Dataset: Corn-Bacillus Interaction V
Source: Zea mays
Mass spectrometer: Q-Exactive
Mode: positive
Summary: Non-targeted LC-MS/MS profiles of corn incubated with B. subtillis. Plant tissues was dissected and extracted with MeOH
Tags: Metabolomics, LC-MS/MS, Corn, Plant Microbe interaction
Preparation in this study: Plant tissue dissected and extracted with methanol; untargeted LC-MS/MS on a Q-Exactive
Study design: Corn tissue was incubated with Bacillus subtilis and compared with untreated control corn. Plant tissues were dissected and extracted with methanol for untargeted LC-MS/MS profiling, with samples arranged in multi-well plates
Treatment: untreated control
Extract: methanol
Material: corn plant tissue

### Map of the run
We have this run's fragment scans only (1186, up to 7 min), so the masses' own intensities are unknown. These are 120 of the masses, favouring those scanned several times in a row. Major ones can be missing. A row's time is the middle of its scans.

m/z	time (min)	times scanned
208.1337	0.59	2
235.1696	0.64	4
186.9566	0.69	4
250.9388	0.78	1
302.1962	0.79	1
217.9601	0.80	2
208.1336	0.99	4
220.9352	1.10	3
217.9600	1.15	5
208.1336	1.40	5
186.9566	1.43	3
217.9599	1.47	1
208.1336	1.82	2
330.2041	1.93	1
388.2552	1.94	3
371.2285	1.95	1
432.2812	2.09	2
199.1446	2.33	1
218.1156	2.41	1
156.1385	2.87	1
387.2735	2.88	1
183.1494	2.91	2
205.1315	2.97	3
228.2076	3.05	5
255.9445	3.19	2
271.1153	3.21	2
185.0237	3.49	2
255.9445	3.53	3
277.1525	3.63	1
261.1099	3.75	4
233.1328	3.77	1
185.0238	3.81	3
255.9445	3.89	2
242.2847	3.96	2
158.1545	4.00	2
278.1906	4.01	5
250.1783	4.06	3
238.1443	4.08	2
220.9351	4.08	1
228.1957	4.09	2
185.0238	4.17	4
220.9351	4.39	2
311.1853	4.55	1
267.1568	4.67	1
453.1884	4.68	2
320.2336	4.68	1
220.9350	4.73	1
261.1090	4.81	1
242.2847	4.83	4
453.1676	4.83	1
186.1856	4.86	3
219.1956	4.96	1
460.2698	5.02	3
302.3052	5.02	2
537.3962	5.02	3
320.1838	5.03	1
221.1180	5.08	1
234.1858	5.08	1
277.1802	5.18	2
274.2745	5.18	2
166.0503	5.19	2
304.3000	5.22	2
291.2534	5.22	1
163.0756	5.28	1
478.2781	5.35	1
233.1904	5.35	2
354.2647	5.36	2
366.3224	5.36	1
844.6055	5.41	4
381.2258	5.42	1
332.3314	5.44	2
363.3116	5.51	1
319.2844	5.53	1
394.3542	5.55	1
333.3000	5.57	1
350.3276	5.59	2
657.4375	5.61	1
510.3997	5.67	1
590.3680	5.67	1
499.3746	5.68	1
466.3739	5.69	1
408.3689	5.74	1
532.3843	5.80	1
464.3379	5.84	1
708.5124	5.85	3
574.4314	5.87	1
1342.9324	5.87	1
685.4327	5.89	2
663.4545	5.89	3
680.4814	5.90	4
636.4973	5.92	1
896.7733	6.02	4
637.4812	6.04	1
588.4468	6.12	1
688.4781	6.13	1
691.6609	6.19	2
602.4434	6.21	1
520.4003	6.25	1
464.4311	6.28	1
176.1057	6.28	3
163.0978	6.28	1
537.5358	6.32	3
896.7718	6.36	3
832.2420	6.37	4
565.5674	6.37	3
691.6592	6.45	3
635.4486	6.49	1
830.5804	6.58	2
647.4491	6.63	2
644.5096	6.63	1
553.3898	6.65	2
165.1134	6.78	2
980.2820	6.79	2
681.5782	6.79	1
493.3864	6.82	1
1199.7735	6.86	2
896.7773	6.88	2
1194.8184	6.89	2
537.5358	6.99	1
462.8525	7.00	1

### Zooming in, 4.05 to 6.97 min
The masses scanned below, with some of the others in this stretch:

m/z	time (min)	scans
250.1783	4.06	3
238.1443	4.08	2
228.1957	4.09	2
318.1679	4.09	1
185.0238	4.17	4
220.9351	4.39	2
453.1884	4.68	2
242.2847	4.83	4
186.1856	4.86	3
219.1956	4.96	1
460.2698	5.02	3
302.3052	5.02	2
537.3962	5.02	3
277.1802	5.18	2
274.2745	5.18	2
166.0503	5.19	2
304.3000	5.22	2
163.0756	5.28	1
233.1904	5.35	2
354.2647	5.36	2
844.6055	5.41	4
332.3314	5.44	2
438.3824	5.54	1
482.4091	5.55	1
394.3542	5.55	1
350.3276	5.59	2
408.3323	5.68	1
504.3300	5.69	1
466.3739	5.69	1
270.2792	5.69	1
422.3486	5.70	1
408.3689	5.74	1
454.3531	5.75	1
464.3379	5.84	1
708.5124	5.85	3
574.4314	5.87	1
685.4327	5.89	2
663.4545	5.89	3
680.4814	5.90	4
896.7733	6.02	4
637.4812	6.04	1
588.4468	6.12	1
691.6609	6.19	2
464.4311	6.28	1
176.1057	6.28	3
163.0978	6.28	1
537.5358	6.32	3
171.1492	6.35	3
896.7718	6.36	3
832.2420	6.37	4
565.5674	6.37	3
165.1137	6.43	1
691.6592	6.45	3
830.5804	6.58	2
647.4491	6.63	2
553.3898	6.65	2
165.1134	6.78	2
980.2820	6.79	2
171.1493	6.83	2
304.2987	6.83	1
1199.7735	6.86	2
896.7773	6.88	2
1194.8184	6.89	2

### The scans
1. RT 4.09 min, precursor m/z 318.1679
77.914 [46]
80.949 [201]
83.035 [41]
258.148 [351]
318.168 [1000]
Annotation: The ion is C16H25NNaO4+. (p = 0.92).
Assigned peaks: 258.148 = C14H21NNaO2+ (loss of C2H4O2); 318.168 = C16H25NNaO4+ precursor

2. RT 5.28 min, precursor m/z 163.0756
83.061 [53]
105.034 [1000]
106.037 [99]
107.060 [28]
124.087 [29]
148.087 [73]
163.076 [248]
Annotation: The ion is C10H11O2+. (p = 0.99).
Assigned peaks: 105.034 = C7H5O+ (loss of C3H6O); 163.076 = C10H11O2+ precursor
Ranked candidates: 41% Benzoylacetone, CC(=O)CC(=O)c1ccccc1 as [M+H]+; 6% Allyl benzoate, C=CCOC(=O)c1ccccc1 as [M+H]+; 3% 3-hydroxypropyl benzoate, O=C(OCCCO)c1ccccc1 as [M+H-H2O]+; 50% not listed

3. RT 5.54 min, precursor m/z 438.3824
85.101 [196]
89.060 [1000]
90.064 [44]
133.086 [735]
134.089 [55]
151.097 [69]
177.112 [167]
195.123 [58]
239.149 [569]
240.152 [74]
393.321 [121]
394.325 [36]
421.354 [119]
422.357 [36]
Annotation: Likely formula C23H48O6 ([M+NH4]+, ion C23H52NO6+). (p = 0.99). Class: Organooxygen compounds.
Assigned peaks: 85.101 = C6H13+; 151.097 = C6H15O4+; 195.123 = C8H19O5+; 239.149 = C10H23O6+; 393.321 = C21H45O6+ (loss of C2H7N); 421.354 = C23H49O6+ (loss of NH3)

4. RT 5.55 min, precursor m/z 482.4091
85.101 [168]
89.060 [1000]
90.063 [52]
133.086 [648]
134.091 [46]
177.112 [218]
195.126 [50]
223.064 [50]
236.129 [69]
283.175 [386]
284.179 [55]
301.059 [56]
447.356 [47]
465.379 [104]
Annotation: Likely formula C25H52O7 ([M+NH4]+, ion C25H56NO7+). (p = 0.97). Class: Organooxygen compounds.
Assigned peaks: 85.101 = C6H13+; 283.175 = C12H27O7+; 465.379 = C25H53O7+ (loss of NH3)

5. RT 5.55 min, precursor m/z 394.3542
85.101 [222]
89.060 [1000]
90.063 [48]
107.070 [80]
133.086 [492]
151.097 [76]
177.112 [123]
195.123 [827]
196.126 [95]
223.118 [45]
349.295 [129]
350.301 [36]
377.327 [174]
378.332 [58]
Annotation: Likely formula C21H44O5 ([M+NH4]+, ion C21H48NO5+). (p = 0.96). Class: Organooxygen compounds.
Assigned peaks: 85.101 = C6H13+; 107.070 = C4H11O3+; 151.097 = C6H15O4+; 195.123 = C8H19O5+; 349.295 = C19H41O5+ (loss of C2H7N); 377.327 = C21H45O5+ (loss of NH3)
Ranked candidates for C21H44O5 [M+NH4]+: 13% 2-[2-[2-(2-tridecoxyethoxy)ethoxy]ethoxy]ethanol, CCCCCCCCCCCCCOCCOCCOCCOCCO; 6% 2-[2-[2-(2-tridecan-7-yloxyethoxy)ethoxy]ethoxy]ethanol, CCCCCCC(CCCCCC)OCCOCCOCCOCCO; 4% CCCCCCCCCCCC(C)OCCOCCOCCOCCO (in silico); 77% not listed

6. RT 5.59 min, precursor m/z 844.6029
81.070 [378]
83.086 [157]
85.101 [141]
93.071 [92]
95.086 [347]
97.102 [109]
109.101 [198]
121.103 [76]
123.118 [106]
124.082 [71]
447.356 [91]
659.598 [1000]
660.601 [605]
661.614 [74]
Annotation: Lipid: PS 40:2 (C46H86NO10P, [M+H]+).
Assigned peaks: 81.070 = C6H9+; 83.086 = C6H11+; 85.101 = C6H13+; 93.071 = C7H9+; 95.086 = C7H11+; 97.102 = C7H13+; 109.101 = C8H13+; 659.598 = C43H79O4+; 661.614 = C43H81O4+

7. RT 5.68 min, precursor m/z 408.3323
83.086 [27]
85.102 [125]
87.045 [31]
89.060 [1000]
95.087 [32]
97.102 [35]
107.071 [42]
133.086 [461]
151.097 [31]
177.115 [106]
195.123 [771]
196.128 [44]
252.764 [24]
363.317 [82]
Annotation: Likely formula C21H42O6 ([M+NH4]+, ion C21H46NO6+). (p = 0.93).
Assigned peaks: 85.102 = C6H13+; 107.071 = C4H11O3+; 195.123 = C8H19O5+

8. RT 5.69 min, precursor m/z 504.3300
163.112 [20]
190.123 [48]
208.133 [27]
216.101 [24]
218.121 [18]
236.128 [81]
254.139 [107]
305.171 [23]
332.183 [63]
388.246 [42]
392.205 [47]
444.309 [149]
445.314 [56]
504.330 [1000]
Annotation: The ion is C24H51KNO7+. Another ion of the same compound would help confirm this. (p = 0.90).
Assigned peaks: 163.112 = C11H15O+; 190.123 = C12H16NO+; 208.133 = C12H18NO2+; 332.183 = C14H31KNO5+; 388.246 = C18H39KNO5+; 392.205 = C16H35KNO7+; 444.309 = C22H47KNO5+ (loss of C2H4O2); 504.330 = C24H51KNO7+ precursor

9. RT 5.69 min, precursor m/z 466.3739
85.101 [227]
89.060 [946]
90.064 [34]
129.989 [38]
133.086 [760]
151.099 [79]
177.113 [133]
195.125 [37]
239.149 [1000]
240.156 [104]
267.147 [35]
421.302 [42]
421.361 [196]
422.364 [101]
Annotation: Likely formula C24H48O7 ([M+NH4]+, ion C24H52NO7+). (p = 0.94). Class: Carboxylic acids and derivatives.
Assigned peaks: 85.101 = C6H13+; 239.149 = C10H23O6+

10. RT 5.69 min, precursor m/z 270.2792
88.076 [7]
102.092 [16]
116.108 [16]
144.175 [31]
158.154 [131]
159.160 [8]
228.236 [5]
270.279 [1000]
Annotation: Likely formula C17H35NO ([M+H]+, ion C17H36NO+). (p = 0.84). Class: Fatty Acyls.
Assigned peaks: 88.076 = C4H10NO+; 102.092 = C5H12NO+; 144.175 = C9H22N+; 158.154 = C9H20NO+; 270.279 = C17H36NO+ precursor
Ranked candidates for C17H35NO [M+H]+: 14% N-octylnonanamide, CCCCCCCCNC(=O)CCCCCCCC; 3% N-nonyloctanamide, CCCCCCCCCNC(=O)CCCCCCC; 83% not listed

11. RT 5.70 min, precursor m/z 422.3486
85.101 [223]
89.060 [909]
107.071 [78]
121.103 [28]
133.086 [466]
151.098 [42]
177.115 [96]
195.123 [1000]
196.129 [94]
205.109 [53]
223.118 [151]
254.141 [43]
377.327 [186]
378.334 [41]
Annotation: Likely formula C22H44O6 ([M+NH4]+, ion C22H48NO6+). (p = 0.93). Class: Carboxylic acids and derivatives.
Assigned peaks: 85.101 = C6H13+; 107.071 = C4H11O3+; 195.123 = C8H19O5+; 223.118 = C9H19O6+; 377.327 = C21H45O5+ (loss of CH3NO)
Ranked candidates for C22H44O6 [M+NH4]+: 12% CCCCCCCCCCCCCOCCOCCOCCOCCOC=O (in silico); 88% not listed

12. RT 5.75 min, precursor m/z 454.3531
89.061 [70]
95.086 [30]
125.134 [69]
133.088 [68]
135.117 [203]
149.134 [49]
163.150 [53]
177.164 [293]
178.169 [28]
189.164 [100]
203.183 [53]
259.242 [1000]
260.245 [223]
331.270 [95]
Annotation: Likely formula C26H44O5 ([M+NH4]+, ion C26H48NO5+). (p = 0.95). Class: Prenol lipids.
Assigned peaks: 135.117 = C10H15+; 177.164 = C13H21+; 189.164 = C14H21+; 259.242 = C19H31+
Ranked candidates for C26H44O5 [M+NH4]+: 12% CC(C)C1=CC2CCC3C(C)(C(=O)OCCOCCOCCO)CCCC3(C)C2CC1 (in silico); 88% not listed

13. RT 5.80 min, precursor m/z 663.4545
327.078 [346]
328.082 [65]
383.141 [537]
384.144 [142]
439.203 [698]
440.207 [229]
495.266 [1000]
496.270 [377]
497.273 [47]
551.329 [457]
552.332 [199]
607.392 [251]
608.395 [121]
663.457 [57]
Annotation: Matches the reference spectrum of Tris(2,4-di-tert-butylphenyl)phosphate. Formula C42H63O4P, ion [M+H]+, structure c1c(C(C)(C)C)ccc(OP(=O)(Oc2ccc(C(C)(C)C)cc2C(C)(C)C)Oc2ccc(C(C)(C)C)cc2C(C)(C)C)c1C(C)(C)C. Compound class: Organic acids and derivatives > Organic phosphoric acids and derivatives.
Assigned peaks: 327.078 = C18H16O4P+; 383.141 = C22H24O4P+; 439.203 = C26H32O4P+; 495.266 = C30H40O4P+; 551.329 = C34H48O4P+; 607.392 = C38H56O4P+ (loss of C4H8); 663.457 = C42H64O4P+ precursor

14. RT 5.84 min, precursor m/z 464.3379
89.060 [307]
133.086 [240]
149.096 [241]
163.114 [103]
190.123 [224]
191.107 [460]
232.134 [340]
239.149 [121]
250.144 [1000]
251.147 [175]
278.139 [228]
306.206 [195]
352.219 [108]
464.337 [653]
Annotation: The ion is C27H46NO5+. (p = 0.92).
Assigned peaks: 149.096 = C10H13O+; 190.123 = C12H16NO+; 191.107 = C12H15O2+; 232.134 = C14H18NO2+; 250.144 = C14H20NO3+; 278.139 = C15H20NO4+; 306.206 = C18H28NO3+; 464.337 = C27H46NO5+ precursor

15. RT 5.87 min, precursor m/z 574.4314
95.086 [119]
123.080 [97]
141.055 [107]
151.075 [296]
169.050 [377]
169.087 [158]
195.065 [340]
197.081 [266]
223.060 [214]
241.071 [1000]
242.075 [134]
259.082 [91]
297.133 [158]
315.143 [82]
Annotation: Likely formula C31H56O8 ([M+NH4]+, ion C31H60NO8+). (p = 0.90).
Assigned peaks: 95.086 = C7H11+; 123.080 = C8H11O+; 141.055 = C7H9O3+; 151.075 = C9H11O2+; 169.050 = C8H9O4+; 169.087 = C9H13O3+; 195.065 = C10H11O4+; 197.081 = C10H13O4+; 223.060 = C11H11O5+; 241.071 = C11H13O6+; 259.082 = C11H15O7+; 297.133 = C15H21O6+; 315.143 = C15H23O7+

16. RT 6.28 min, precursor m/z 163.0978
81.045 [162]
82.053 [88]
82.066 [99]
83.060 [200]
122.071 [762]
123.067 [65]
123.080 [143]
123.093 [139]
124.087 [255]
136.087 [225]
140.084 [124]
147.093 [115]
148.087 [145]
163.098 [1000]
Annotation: The ion is C8H11N4+. (p = 1.00).
Assigned peaks: 81.045 = C4H5N2+ (loss of C4H6N2); 82.066 = C5H8N+ (loss of C3H3N3); 83.060 = C4H7N2+ (loss of C4H4N2); 122.071 = C6H8N3+ (loss of C2H3N); 123.067 = C5H7N4+ (loss of C3H4); 123.080 = C6H9N3+•; 124.087 = C6H10N3+ (loss of C2HN); 136.087 = C7H10N3+ (loss of HCN); 163.098 = C8H11N4+ precursor

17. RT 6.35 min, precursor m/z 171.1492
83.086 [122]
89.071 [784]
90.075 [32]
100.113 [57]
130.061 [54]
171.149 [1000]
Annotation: Likely formula C9H18N2O ([M+H]+, ion C9H19N2O+). (p = 0.92).
Assigned peaks: 83.086 = C6H11+ (loss of C3H8N2O); 89.071 = C3H9N2O+ (loss of C6H10); 100.113 = C6H14N+ (loss of C3H5NO); 171.149 = C9H19N2O+ precursor
Ranked candidates for C9H18N2O [M+H]+: 8% 2-amino-N-cyclohexylpropanamide, CC(N)C(=O)NC1CCCCC1; 4% 2-(methylamino)-N-(1-methylcyclopentyl)acetamide, CNCC(=O)NC1(C)CCCC1; 4% 1-Cyclohexyl-3-ethylurea, CCNC(=O)NC1CCCCC1; 84% not listed

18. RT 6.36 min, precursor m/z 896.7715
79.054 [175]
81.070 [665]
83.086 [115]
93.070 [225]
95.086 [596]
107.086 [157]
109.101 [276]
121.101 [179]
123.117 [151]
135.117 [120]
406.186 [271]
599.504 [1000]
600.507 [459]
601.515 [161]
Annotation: triacylglycerol; TG 54:6; C57H98O6; [M+NH4]+.
Assigned peaks: 79.054 = C6H7+; 81.070 = C6H9+; 83.086 = C6H11+; 93.070 = C7H9+; 95.086 = C7H11+; 107.086 = C8H11+; 109.101 = C8H13+; 121.101 = C9H13+; 123.117 = C9H15+; 135.117 = C10H15+; 599.504 = C39H67O4+

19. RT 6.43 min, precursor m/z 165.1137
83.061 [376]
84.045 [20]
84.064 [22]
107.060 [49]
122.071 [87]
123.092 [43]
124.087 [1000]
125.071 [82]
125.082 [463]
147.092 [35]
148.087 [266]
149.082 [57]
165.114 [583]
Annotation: The ion is C8H13N4+. (p = 1.00).
Assigned peaks: 83.061 = C4H7N2+ (loss of C4H6N2); 107.060 = C6H7N2+ (loss of C2H6N2); 122.071 = C6H8N3+ (loss of C2H5N); 123.092 = C7H11N2+ (loss of CH2N2); 124.087 = C6H10N3+ (loss of C2H3N); 125.082 = C5H9N4+ (loss of C3H4); 148.087 = C8H10N3+ (loss of NH3); 149.082 = C7H9N4+ (loss of CH4); 165.114 = C8H13N4+ precursor

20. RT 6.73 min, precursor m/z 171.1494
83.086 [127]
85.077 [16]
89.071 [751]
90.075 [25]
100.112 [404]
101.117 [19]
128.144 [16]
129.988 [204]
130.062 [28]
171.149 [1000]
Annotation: Likely formula C9H18N2O ([M+H]+, ion C9H19N2O+). (p = 0.96).
Assigned peaks: 83.086 = C6H11+ (loss of C3H8N2O); 89.071 = C3H9N2O+ (loss of C6H10); 100.112 = C6H14N+ (loss of C3H5NO); 171.149 = C9H19N2O+ precursor
Ranked candidates for C9H18N2O [M+H]+: 23% 1-Cyclohexyl-3-ethylurea, CCNC(=O)NC1CCCCC1; 7% 2-amino-N-cyclohexylpropanamide, CC(N)C(=O)NC1CCCCC1; 70% not listed

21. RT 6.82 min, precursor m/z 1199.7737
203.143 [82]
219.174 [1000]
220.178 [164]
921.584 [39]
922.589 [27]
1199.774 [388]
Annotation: Antioxidant 1010, CC(C)(C)c1cc(CCC(=O)OCC(COC(=O)CCc2cc(C(C)(C)C)c(O)c(C(C)(C)C)c2)(COC(=O)CCc2cc(C(C)(C)C)c(O)c(C(C)(C)C)c2)COC(=O)CCc2cc(C(C)(C)C)c(O)c(C(C)(C)C)c2)cc(C(C)(C)C)c1O; C73H108O12, [M+Na]+. No standard was run. (p = 0.96).
Assigned peaks: 203.143 = C14H19O+; 219.174 = C15H23O+ (piece *Cc1cc(C(C)(C)C)c(O)c(C(C)(C)C)c1); 1199.774 = C73H108NaO12+ precursor
Ranked candidates for C73H108O12 [M+Na]+: 96% Antioxidant 1010, CC(C)(C)c1cc(CCC(=O)OCC(COC(=O)CCc2cc(C(C)(C)C)c(O)c(C(C)(C)C)c2)(COC(=O)CCc2cc(C(C)(C)C)c(O)c(C(C)(C)C)c2)COC(=O)CCc2cc(C(C)(C)C)c(O)c(C(C)(C)C)c2)cc(C(C)(C)C)c1O; 4% not listed

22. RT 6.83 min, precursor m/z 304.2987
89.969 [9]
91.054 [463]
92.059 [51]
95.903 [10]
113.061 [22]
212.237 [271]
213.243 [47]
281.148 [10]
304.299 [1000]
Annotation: [M]+ of C21H38N: Benzododecinium, CCCCCCCCCCCC[N+](C)(C)Cc1ccccc1, or an isomer much like it. (p = 0.94). Class: Benzene and substituted derivatives.
Assigned peaks: 91.054 = C7H7+; 212.237 = C14H30N+ (loss of C7H8); 304.299 = C21H38N+ precursor

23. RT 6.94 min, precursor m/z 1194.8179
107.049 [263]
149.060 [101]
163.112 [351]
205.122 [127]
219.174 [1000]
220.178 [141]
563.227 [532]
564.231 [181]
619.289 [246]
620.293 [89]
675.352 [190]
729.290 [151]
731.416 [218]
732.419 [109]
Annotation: Appears at about the same time as scan 21, and the two masses fit one molecule, C73H108O12, as [M+Na]+ there and [M+NH4]+ here. Likely Antioxidant 1010, CC(C)(C)c1cc(CCC(=O)OCC(COC(=O)CCc2cc(C(C)(C)C)c(O)c(C(C)(C)C)c2)(COC(=O)CCc2cc(C(C)(C)C)c(O)c(C(C)(C)C)c2)COC(=O)CCc2cc(C(C)(C)C)c(O)c(C(C)(C)C)c2)cc(C(C)(C)C)c1O (C73H108O12, [M+NH4]+). (p = 0.84).
Assigned peaks: 107.049 = C7H7O+ hydroxybenzyl; 149.060 = C9H9O2+; 163.112 = C11H15O+; 205.122 = C13H17O2+; 219.174 = C15H23O+ (piece *Cc1cc(C(C)(C)C)c(O)c(C(C)(C)C)c1); 675.352 = C40H51O9+; 729.290 = C41H45O12+; 731.416 = C44H59O9+; 732.419 = C44H60O9+•
Ranked candidates for C73H108O12 [M+NH4]+: 84% Antioxidant 1010, CC(C)(C)c1cc(CCC(=O)OCC(COC(=O)CCc2cc(C(C)(C)C)c(O)c(C(C)(C)C)c2)(COC(=O)CCc2cc(C(C)(C)C)c(O)c(C(C)(C)C)c2)COC(=O)CCc2cc(C(C)(C)C)c(O)c(C(C)(C)C)c2)cc(C(C)(C)C)c1O; 16% not listed

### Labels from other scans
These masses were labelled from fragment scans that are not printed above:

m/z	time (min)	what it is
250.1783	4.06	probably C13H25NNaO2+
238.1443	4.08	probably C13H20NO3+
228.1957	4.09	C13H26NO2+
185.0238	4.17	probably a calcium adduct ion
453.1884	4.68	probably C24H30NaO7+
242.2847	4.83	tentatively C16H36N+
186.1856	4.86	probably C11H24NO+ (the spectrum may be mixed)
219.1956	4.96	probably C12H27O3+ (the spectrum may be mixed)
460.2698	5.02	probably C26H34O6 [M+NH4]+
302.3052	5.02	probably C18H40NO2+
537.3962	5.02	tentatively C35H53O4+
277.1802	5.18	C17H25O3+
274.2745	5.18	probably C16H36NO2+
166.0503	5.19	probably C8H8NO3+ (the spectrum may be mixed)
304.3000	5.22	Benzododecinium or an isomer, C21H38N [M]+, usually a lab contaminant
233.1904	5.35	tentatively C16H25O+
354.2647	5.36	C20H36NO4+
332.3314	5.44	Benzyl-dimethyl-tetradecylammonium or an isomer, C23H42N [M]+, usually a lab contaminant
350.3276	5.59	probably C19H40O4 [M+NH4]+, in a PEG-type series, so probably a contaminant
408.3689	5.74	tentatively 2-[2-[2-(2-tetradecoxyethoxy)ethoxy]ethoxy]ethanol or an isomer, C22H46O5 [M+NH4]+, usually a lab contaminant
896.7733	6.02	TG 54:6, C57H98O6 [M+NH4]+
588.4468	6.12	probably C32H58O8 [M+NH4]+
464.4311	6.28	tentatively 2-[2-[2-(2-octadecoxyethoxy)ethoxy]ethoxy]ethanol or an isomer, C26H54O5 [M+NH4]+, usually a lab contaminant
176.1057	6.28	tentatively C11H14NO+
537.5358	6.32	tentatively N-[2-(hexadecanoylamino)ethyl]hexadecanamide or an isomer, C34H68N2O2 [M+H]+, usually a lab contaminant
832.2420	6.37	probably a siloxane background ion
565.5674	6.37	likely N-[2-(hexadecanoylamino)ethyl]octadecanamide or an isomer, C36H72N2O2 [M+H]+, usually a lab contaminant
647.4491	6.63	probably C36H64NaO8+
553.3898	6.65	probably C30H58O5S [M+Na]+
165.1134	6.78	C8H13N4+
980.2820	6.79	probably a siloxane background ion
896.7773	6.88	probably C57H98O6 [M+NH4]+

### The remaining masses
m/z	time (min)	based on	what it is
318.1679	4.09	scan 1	C16H25NNaO4+
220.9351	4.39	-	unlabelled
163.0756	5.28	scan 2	C10H11O2+
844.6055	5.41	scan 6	PS 40:2, C46H86NO10P [M+H]+
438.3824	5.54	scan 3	probably C23H48O6 [M+NH4]+, in a PEG-type series, so probably a contaminant
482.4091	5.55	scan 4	probably C25H52O7 [M+NH4]+, in a PEG-type series, so probably a contaminant
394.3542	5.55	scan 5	probably C21H44O5 [M+NH4]+, in a PEG-type series, so probably a contaminant
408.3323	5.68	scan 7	probably C21H42O6 [M+NH4]+
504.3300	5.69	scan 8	probably C24H51KNO7+
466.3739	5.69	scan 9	probably C24H48O7 [M+NH4]+
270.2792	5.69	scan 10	probably C17H35NO [M+H]+
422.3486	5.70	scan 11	probably C22H44O6 [M+NH4]+
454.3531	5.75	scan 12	probably C26H44O5 [M+NH4]+
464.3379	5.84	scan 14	C27H46NO5+
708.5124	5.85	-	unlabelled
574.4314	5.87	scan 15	probably C31H56O8 [M+NH4]+
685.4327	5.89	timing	probably [M+Na]+ of the molecule that gives 663.4545 (putatively Tris(2,4-di-tert-butylphenyl)phosphate), usually a lab contaminant
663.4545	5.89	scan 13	putatively Tris(2,4-di-tert-butylphenyl)phosphate, C42H63O4P [M+H]+, usually a lab contaminant
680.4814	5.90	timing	probably [M+NH4]+ of the molecule that gives 663.4545 (putatively Tris(2,4-di-tert-butylphenyl)phosphate), usually a lab contaminant
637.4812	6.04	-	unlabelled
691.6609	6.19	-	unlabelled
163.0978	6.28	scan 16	C8H11N4+
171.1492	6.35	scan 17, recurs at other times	probably C9H18N2O [M+H]+ (perhaps background, or a peak's tail)
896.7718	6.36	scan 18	TG 54:6, C57H98O6 [M+NH4]+
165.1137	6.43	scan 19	C8H13N4+
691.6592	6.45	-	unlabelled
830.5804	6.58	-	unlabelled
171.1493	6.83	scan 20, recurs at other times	probably C9H18N2O [M+H]+ (perhaps background, or a peak's tail)
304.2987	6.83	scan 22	Benzododecinium or an isomer, C21H38N [M]+, usually a lab contaminant
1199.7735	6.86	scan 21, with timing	probably [M+Na]+ of the molecule that gives 1194.8184 (likely Antioxidant 1010), usually a lab contaminant
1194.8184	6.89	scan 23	likely Antioxidant 1010, C73H108O12 [M+NH4]+, usually a lab contaminant

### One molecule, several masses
- At 5.89 min, 3 masses probably come from one molecule, putatively Tris(2,4-di-tert-butylphenyl)phosphate (C42H63O4P), usually a lab contaminant: 663.4545 [M+H]+, 685.4327 [M+Na]+ and 680.4814 [M+NH4]+.
- At 6.89 min, 2 masses probably come from one molecule, likely Antioxidant 1010 (C73H108O12), usually a lab contaminant: 1194.8184 [M+NH4]+ and 1199.7735 [M+Na]+.